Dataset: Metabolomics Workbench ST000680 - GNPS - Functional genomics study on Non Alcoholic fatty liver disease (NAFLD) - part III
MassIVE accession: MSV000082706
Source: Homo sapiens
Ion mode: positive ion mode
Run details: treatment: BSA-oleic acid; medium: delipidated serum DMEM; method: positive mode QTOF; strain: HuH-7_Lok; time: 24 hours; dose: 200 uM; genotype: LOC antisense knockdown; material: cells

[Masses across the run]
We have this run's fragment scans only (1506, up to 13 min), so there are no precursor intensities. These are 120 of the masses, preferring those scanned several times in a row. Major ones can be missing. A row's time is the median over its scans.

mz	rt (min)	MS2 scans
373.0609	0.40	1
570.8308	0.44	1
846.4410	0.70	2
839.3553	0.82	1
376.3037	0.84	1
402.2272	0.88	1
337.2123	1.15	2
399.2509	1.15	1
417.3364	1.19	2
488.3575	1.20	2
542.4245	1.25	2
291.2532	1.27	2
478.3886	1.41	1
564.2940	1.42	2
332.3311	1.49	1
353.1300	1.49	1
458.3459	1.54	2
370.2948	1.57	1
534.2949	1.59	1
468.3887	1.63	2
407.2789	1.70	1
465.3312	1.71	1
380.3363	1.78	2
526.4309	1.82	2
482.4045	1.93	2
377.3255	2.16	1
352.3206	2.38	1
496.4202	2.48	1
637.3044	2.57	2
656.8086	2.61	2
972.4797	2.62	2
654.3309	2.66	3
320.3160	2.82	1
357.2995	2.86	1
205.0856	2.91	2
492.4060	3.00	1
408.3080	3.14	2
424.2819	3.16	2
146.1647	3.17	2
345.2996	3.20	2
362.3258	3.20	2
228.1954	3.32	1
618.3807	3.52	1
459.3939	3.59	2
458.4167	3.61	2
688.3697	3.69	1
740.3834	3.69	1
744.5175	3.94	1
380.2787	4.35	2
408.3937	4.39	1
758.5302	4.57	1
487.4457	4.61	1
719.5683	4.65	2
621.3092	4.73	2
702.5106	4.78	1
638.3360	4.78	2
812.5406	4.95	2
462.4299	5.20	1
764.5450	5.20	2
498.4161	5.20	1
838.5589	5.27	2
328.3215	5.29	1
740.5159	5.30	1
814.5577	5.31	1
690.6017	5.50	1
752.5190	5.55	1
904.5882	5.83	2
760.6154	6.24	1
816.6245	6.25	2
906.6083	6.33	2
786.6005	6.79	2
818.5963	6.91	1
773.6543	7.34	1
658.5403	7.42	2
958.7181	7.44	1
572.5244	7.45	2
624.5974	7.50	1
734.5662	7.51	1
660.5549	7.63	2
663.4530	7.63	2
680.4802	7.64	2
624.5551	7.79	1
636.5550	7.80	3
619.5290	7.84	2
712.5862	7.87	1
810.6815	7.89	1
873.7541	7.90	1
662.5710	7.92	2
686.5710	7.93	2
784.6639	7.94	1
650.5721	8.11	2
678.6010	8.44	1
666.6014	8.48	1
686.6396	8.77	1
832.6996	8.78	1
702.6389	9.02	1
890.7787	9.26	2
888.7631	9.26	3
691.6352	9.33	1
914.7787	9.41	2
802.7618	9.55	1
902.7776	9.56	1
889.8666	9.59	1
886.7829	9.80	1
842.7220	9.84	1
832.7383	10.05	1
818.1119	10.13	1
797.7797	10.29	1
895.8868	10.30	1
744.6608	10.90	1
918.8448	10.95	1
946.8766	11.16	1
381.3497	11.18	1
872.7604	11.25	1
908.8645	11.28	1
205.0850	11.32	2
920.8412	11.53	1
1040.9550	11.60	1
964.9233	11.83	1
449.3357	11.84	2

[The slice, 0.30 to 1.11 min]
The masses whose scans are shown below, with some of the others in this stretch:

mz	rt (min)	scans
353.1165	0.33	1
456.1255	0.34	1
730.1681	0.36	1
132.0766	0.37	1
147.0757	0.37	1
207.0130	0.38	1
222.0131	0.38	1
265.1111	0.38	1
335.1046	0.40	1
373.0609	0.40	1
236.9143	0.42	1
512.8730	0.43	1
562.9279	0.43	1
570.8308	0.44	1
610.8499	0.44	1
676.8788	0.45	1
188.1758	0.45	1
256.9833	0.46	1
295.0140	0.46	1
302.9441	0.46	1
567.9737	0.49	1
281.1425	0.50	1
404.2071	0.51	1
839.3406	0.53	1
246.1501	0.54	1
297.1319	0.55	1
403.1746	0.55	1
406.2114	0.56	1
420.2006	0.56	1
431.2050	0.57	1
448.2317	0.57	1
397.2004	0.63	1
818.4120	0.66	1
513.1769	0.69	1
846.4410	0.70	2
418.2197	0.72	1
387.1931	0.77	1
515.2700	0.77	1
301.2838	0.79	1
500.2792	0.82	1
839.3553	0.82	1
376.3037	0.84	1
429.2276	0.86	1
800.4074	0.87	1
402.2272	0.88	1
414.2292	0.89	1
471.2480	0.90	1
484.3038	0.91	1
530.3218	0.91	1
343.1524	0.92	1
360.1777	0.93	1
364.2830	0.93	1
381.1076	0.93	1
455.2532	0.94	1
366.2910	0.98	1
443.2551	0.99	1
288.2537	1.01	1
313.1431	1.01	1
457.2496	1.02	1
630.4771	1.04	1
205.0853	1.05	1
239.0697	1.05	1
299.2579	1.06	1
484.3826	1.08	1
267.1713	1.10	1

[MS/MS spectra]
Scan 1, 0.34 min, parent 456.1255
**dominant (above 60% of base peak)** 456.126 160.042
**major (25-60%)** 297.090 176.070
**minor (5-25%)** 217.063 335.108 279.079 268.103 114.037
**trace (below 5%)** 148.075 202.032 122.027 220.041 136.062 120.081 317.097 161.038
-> Tentatively benzylpenicilloyl-cysteine, CC1(C)SC(C(NC(=O)Cc2ccccc2)C(=O)NC(CS)C(=O)O)NC1C(=O)O or a related isomer (C19H25N3O6S2, [M+H]+). Confidence 0.59.
Fragment ions:
  m/z 114.037 C5H8NS+
  m/z 122.027 C3H8NO2S+
  m/z 148.075 C9H10NO+
  m/z 160.042 C6H10NO2S+
  m/z 176.070 C10H10NO2+
  m/z 220.041 C11H10NO2S+
  m/z 279.079 C13H15N2O3S+
  m/z 297.090 C13H17N2O4S+
  m/z 335.108 C13H23N2O4S2+
  m/z 456.126 precursor

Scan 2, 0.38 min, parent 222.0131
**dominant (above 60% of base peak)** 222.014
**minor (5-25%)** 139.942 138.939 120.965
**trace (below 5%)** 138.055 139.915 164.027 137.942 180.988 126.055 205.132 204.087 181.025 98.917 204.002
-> Likely inorganic or metal-containing ion. Confidence 0.80.

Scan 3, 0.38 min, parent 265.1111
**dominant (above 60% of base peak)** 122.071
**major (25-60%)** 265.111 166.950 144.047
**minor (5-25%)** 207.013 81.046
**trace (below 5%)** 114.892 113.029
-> Ion formula C12H17N4OS+; adduct and structure open. Confidence 1.00.
Fragment ions:
  m/z 81.046 C4H5N2+
  m/z 122.071 C6H8N3+
  m/z 144.047 C6H10NOS+
  m/z 265.111 precursor

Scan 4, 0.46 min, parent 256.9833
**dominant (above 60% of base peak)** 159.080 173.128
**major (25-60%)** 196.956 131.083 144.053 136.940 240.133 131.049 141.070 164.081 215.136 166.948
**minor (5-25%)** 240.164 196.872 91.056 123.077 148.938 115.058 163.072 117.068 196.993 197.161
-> Unassigned.

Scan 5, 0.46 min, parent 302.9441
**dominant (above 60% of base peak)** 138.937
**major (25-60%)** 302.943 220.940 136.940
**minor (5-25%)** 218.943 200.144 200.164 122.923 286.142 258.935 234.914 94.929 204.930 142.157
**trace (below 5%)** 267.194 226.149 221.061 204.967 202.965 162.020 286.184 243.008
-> Likely inorganic or metal-containing ion. Confidence 0.80.

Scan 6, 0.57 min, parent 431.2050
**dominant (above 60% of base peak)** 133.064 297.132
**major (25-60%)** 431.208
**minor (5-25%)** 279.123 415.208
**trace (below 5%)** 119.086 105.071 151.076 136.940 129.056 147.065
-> C24H31O7+; most likely C24H30O7 as [M+H]+. No structure assigned. Confidence 0.97.
Fragment ions:
  m/z 119.086 C9H11+
  m/z 133.064 C9H9O+
  m/z 151.076 C9H11O2+
  m/z 279.123 C15H19O5+
  m/z 297.132 C15H21O6+
  m/z 431.208 precursor

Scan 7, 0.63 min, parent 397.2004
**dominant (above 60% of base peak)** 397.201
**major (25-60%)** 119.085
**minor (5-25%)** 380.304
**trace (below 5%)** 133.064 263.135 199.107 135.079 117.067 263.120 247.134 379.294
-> Ion formula C24H29O5+; adduct and structure open. Confidence 0.96.
Fragment ions:
  m/z 119.085 C9H11+
  m/z 133.064 C9H9O+
  m/z 397.201 precursor
Chance of each structure for C24H30O6 [M+H-H2O]+:
  Dimethyldibenzylidene sorbitol, Cc1ccc(C2OC3COC(c4ccc(C)c(C)c4)OC3C(C(O)CO)O2)cc1C 0.21
  Cc1ccc(C)c(C2OC3COC(c4cc(C)ccc4C)OC3C(C(O)CO)O2)c1 0.07
  none of these 0.72

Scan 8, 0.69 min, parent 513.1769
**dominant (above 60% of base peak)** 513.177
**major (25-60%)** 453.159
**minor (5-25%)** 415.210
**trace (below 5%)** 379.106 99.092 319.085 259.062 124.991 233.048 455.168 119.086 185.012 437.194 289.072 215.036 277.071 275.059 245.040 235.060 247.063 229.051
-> By mass alone: 119.086 C9H11+, 99.092 C5H11N2+.

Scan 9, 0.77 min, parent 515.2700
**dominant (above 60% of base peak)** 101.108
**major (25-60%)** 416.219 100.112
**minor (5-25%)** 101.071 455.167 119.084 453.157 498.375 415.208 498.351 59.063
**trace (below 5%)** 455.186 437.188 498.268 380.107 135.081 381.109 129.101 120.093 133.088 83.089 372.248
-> By mass alone: 101.071 C4H9N2O+, 100.112 C6H14N+.

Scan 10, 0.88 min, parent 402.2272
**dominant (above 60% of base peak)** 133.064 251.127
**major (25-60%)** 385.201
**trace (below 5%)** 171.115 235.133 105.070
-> Best ion formula, uncertain: C23H32NO5+. Confidence 0.67.
Fragment ions:
  m/z 133.064 C9H9O+
  m/z 251.127 C14H19O4+
  m/z 385.201 C23H29O5+ (NH3 lost)

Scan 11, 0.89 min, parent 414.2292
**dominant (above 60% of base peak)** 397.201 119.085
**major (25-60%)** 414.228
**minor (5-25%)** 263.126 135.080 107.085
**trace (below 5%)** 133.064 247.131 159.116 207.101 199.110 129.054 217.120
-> C24H32NO5+; most likely C24H28O5 as [M+NH4]+. No structure assigned. Confidence 0.88.
Fragment ions:
  m/z 107.085 C8H11+
  m/z 119.085 C9H11+
  m/z 133.064 C9H9O+
  m/z 135.080 C9H11O+
  m/z 247.131 C15H19O3+
  m/z 263.126 C15H19O4+
  m/z 397.201 C24H29O5+ (NH3 lost)
  m/z 414.228 precursor

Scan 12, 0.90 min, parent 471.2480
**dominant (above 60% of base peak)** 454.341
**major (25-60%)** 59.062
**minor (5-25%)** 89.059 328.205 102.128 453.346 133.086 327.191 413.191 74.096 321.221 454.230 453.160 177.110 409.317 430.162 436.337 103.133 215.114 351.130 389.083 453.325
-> By mass alone: 102.128 C6H16N+, 89.059 C4H9O2+, 74.096 C4H12N+. Commonly read as 89.059 (polyethylene glycol unit), though other structures fit.

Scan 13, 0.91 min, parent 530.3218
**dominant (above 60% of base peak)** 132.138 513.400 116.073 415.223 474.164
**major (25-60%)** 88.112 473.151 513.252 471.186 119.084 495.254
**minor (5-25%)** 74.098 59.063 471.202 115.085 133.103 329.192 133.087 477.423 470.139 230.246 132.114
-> By mass alone: 132.138 C7H18NO+, 88.112 C5H14N+.

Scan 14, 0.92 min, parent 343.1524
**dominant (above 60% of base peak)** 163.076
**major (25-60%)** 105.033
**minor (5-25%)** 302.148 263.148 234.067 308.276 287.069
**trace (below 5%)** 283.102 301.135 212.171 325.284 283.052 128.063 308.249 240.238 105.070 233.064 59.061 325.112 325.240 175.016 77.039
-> Best ion formula, uncertain: C20H23O5+. A better scan would help confirm this.

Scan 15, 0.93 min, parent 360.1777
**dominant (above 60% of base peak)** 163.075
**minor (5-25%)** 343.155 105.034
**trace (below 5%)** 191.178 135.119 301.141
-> Tentatively Di(propylene glycol) dibenzoate, CC(COCC(C)OC(=O)c1ccccc1)OC(=O)c1ccccc1 or a related isomer (C20H22O5, [M+NH4]+). Confidence 0.58.
Fragment ions:
  m/z 163.075 C10H11O2+
  m/z 343.155 C20H23O5+ (NH3 lost)
Chance of each structure for C20H22O5 [M+NH4]+:
  Di(propylene glycol) dibenzoate, CC(COCC(C)OC(=O)c1ccccc1)OC(=O)c1ccccc1 0.40
  3-(3-benzoyloxypropoxy)propyl benzoate, O=C(OCCCOCCCOC(=O)c1ccccc1)c1ccccc1 0.08
  2-(2-benzoyloxypropoxy)propyl benzoate, CC(COC(=O)c1ccccc1)OCC(C)OC(=O)c1ccccc1 0.04
  2-(1-benzoyloxypropan-2-yloxy)propyl benzoate, CC(COC(=O)c1ccccc1)OC(C)COC(=O)c1ccccc1 0.03
  none of these 0.45

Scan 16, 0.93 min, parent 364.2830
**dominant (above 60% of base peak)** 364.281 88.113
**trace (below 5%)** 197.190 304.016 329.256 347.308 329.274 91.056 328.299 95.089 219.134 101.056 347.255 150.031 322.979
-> By mass alone: 88.113 C5H14N+. Candidate ion formulas, none certain: C22H38NO3+, score 0.45.

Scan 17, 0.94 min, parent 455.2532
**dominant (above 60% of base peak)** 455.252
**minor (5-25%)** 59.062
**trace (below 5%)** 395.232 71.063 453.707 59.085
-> Ion formula C26H35N2O5+; adduct and structure open. This ion alone may not settle the call.

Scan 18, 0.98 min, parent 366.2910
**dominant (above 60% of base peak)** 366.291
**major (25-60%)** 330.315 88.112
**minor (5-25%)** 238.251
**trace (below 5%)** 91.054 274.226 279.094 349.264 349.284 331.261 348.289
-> Precursor loses HCl to 330.315. By mass alone: 91.054 C7H7+, 88.112 C5H14N+.

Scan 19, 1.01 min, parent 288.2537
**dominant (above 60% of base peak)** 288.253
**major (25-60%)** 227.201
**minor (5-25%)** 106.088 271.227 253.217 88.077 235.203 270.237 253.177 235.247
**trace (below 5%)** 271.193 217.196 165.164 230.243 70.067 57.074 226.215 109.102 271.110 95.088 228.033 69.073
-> Ion formula C16H34NO3+; adduct and structure open. A better scan would help confirm this.

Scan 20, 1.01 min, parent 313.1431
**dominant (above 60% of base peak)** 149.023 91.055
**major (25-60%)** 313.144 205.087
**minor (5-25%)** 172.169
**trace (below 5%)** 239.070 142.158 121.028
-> Likely Benzyl butyl phthalate, CCCCOC(=O)c1ccccc1C(=O)OCc1ccccc1 or a close isomer (C19H20O4, [M+H]+). Confidence 0.81.
Fragment ions:
  m/z 149.023 C8H5O3+
  m/z 205.087 C12H13O3+
  m/z 239.070 C15H11O3+ (C4H10O lost)
  m/z 313.144 precursor
Chance of each structure for C19H20O4 [M+H]+:
  Benzyl butyl phthalate, CCCCOC(=O)c1ccccc1C(=O)OCc1ccccc1 0.48
  none of these 0.52

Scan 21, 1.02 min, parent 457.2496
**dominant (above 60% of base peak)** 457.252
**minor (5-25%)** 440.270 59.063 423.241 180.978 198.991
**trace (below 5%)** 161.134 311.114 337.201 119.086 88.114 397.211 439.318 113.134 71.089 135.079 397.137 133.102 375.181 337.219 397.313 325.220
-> By mass alone: 133.102 C10H13+, 119.086 C9H11+.

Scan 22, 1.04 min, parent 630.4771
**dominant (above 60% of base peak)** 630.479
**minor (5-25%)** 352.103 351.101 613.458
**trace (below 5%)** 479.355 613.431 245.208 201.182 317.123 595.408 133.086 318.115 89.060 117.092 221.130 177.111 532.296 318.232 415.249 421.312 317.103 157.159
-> Best ion formula, uncertain: C31H68NO11+. This spectrum alone may not be enough to confirm it.

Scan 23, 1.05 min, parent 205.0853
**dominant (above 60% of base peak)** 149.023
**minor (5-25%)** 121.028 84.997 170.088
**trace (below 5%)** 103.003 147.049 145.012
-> Likely Monobutyl phthalate, CCCCOC(=O)c1ccccc1C(=O)O (C12H14O4, [M+H-H2O]+). Confidence 0.80.
Fragment ions:
  m/z 121.028 C7H5O2+ (C5H8O lost)
  m/z 149.023 C8H5O3+ (C4H8 lost)
Chance of each structure for C12H14O4 [M+H-H2O]+:
  Monobutyl phthalate, CCCCOC(=O)c1ccccc1C(=O)O 0.80
  none of these 0.20

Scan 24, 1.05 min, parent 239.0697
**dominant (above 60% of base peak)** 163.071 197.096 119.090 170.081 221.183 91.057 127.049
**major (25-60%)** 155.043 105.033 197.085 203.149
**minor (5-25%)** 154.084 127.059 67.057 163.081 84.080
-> By mass alone: 84.080 C5H10N+.

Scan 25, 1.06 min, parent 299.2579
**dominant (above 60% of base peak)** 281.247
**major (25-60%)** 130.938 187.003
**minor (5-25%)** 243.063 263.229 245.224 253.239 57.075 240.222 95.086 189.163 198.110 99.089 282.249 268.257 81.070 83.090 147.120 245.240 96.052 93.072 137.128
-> Precursor loses H2O to 281.247. By mass alone: 95.086 C7H11+, 81.070 C6H9+. Candidate ion formulas, none certain: C18H35O3+, score 0.48.

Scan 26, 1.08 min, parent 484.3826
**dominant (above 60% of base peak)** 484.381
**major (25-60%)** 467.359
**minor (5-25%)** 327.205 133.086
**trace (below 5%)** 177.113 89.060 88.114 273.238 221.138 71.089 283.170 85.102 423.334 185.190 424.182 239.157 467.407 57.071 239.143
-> Best ion formula, uncertain: C24H54NO8+. A better scan would help confirm this. Confidence 0.62.
Fragment ions:
  m/z 89.060 C4H9O2+
  m/z 133.086 C6H13O3+
  m/z 221.138 C10H21O5+
  m/z 467.359 C24H51O8+ (NH3 lost)
  m/z 484.381 precursor
Chance of each structure for C24H50O8 [M+NH4]+:
  CCCCCCCCCCOCCOCCOCCOCCOCCOCCOCCO 0.32
  none of these 0.68

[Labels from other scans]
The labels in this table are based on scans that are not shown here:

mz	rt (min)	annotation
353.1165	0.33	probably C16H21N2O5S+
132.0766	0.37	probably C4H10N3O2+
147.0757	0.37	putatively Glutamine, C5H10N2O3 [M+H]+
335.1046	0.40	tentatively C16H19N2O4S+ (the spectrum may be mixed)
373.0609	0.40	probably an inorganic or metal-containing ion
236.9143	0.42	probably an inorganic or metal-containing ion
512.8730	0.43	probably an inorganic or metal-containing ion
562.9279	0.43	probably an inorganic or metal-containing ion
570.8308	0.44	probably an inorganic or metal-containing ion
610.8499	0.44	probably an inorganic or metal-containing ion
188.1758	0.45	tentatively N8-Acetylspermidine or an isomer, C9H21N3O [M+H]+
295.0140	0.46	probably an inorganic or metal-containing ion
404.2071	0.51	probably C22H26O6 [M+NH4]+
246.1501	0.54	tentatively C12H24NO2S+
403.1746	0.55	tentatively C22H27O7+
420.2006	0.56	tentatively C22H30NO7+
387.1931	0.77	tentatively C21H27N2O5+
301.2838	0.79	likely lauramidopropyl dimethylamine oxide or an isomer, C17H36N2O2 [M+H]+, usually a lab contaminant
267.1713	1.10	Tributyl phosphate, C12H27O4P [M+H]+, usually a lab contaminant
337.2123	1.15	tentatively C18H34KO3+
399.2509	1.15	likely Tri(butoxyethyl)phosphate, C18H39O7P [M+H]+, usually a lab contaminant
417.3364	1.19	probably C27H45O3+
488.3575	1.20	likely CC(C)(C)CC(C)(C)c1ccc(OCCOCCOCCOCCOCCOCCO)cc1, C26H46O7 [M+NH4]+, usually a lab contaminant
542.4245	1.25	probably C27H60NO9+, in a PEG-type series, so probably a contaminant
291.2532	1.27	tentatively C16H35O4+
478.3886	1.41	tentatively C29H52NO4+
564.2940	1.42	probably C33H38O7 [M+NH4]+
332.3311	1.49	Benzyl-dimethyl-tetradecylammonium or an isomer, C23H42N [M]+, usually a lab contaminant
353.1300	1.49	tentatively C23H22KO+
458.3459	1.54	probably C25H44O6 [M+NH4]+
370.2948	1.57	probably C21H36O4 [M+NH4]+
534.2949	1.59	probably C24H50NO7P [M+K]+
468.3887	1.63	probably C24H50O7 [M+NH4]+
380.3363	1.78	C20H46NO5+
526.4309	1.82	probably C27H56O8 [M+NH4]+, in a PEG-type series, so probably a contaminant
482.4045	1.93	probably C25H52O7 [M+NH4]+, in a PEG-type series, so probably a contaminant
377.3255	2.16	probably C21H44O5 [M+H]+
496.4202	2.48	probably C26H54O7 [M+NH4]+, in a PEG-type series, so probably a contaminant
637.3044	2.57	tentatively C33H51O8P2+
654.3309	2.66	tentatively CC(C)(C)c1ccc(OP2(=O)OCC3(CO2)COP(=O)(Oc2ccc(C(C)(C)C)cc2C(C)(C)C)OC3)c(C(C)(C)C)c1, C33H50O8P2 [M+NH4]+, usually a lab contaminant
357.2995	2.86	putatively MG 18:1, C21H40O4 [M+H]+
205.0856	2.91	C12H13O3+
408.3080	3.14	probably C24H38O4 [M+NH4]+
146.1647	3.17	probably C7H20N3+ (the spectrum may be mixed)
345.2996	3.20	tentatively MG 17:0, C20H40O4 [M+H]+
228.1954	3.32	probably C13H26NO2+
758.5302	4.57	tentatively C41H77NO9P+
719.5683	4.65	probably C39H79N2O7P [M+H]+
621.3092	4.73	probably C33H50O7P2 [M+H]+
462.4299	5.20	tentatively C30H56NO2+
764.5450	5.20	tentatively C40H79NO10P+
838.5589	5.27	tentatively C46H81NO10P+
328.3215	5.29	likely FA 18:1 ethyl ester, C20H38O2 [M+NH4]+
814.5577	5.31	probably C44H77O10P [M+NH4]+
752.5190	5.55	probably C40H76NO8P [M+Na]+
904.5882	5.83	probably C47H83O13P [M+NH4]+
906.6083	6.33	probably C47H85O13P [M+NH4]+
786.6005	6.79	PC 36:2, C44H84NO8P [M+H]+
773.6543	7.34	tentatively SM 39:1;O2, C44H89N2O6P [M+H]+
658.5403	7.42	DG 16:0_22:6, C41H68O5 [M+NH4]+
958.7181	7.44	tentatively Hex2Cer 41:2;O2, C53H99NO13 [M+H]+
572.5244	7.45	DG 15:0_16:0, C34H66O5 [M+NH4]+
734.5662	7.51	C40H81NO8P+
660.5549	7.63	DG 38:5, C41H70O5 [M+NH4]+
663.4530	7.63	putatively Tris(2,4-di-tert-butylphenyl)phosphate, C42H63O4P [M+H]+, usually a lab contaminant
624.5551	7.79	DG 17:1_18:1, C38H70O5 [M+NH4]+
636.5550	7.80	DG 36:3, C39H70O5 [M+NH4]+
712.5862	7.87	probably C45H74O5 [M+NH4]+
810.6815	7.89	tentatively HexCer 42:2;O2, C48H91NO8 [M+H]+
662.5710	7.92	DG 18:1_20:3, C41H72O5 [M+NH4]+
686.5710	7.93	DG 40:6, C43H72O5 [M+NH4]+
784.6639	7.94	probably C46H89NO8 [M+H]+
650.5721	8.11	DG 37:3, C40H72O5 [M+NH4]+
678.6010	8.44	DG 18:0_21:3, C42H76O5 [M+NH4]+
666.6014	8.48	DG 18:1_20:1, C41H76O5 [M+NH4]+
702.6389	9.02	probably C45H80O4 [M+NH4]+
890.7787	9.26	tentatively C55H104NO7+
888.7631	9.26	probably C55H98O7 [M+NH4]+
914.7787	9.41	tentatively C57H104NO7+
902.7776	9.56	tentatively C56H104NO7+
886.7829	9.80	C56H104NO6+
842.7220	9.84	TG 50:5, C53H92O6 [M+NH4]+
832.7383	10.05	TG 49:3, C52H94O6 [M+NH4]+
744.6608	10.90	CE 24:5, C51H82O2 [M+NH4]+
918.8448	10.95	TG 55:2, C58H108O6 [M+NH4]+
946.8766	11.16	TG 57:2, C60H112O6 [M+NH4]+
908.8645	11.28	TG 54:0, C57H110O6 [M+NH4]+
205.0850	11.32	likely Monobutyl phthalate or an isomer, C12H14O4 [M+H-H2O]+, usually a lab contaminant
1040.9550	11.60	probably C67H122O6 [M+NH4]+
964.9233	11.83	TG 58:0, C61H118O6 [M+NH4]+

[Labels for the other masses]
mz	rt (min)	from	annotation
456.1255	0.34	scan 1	tentatively benzylpenicilloyl-cysteine or an isomer, C19H25N3O6S2 [M+H]+
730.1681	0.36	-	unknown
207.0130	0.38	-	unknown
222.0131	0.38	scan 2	probably an inorganic or metal-containing ion
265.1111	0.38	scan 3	C12H17N4OS+
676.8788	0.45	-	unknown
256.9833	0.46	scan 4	unknown
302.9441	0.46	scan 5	probably an inorganic or metal-containing ion
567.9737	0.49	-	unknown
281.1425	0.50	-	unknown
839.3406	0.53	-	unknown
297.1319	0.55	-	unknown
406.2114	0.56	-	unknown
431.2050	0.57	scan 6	probably C24H30O7 [M+H]+
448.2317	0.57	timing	probably [M+NH4]+ of the molecule that gives 431.2050 (C24H30O7)
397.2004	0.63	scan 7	C24H29O5+
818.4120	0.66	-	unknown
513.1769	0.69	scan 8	unknown
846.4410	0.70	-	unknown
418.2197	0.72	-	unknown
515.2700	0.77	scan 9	unknown
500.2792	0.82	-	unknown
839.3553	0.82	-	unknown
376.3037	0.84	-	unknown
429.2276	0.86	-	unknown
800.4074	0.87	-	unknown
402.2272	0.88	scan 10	tentatively C23H32NO5+
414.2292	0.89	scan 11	probably C24H28O5 [M+NH4]+
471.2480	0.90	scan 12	unknown
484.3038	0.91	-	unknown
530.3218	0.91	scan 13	unknown
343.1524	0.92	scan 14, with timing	probably [M+H]+ of the molecule that gives 360.1777 (tentatively Di(propylene glycol) dibenzoate or an isomer), usually a lab contaminant
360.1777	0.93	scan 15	tentatively Di(propylene glycol) dibenzoate or an isomer, C20H22O5 [M+NH4]+, usually a lab contaminant
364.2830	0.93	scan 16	unknown
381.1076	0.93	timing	probably [M+K]+ of the molecule that gives 360.1777 (tentatively Di(propylene glycol) dibenzoate or an isomer), usually a lab contaminant
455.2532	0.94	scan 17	probably C26H35N2O5+
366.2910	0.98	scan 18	unknown
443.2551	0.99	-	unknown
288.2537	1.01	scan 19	probably C16H34NO3+
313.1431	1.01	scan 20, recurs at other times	likely Benzyl butyl phthalate or an isomer, C19H20O4 [M+H]+, usually a lab contaminant (perhaps background, or a peak's tail)
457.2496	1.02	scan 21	unknown
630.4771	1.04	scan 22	tentatively C31H68NO11+, in a PEG-type series, so probably a contaminant
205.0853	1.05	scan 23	likely Monobutyl phthalate, C12H14O4 [M+H-H2O]+, usually a lab contaminant
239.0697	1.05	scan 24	unknown
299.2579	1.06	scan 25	unknown
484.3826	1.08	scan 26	tentatively C24H54NO8+, in a PEG-type series, so probably a contaminant
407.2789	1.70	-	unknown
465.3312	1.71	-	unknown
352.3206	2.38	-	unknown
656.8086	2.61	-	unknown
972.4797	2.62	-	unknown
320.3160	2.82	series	likely a PEG-type polymer or detergent, in a series 44.026 Da apart in neutral mass
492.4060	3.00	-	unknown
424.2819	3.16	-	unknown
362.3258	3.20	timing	probably [M+NH4]+ of the molecule that gives 345.2996 (tentatively MG 17:0)
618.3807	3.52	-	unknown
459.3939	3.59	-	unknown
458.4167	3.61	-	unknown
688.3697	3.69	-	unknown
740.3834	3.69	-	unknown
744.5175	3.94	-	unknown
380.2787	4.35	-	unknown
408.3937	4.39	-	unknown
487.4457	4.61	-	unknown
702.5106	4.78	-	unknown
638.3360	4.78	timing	probably [M+NH4]+ of the molecule that gives 621.3092 (C33H50O7P2)
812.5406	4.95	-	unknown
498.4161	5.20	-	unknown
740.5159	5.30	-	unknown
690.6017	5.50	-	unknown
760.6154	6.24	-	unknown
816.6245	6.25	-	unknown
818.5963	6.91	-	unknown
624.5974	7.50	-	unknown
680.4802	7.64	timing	probably [M+NH4]+ of the molecule that gives 663.4530 (putatively Tris(2,4-di-tert-butylphenyl)phosphate), usually a lab contaminant
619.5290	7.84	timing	probably [M+H]+ of the molecule that gives 636.5550 (DG 36:3)
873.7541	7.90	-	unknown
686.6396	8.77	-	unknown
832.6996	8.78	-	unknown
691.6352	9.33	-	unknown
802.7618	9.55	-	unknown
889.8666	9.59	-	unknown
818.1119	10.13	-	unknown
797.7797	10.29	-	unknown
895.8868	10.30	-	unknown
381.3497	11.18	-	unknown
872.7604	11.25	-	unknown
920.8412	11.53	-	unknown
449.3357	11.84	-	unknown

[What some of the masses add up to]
- At 0.57 min, 2 masses probably come from one molecule, C24H30O7: 431.2050 [M+H]+ and 448.2317 [M+NH4]+.
- At 0.93 min, 3 masses probably come from one molecule, tentatively Di(propylene glycol) dibenzoate or an isomer (C20H22O5), usually a lab contaminant: 360.1777 [M+NH4]+, 343.1524 [M+H]+ and 381.1076 [M+K]+.
- At 3.20 min, 2 masses probably come from one molecule, tentatively MG 17:0 (C20H40O4): 345.2996 [M+H]+ and 362.3258 [M+NH4]+.
- At 4.73 min, 2 masses probably come from one molecule, C33H50O7P2: 621.3092 [M+H]+ and 638.3360 [M+NH4]+.
- At 7.63 min, 2 masses probably come from one molecule, putatively Tris(2,4-di-tert-butylphenyl)phosphate (C42H63O4P), usually a lab contaminant: 663.4530 [M+H]+ and 680.4802 [M+NH4]+.
- At 7.80 min, 2 masses probably come from one molecule, DG 36:3 (C39H70O5): 636.5550 [M+NH4]+ and 619.5290 [M+H]+.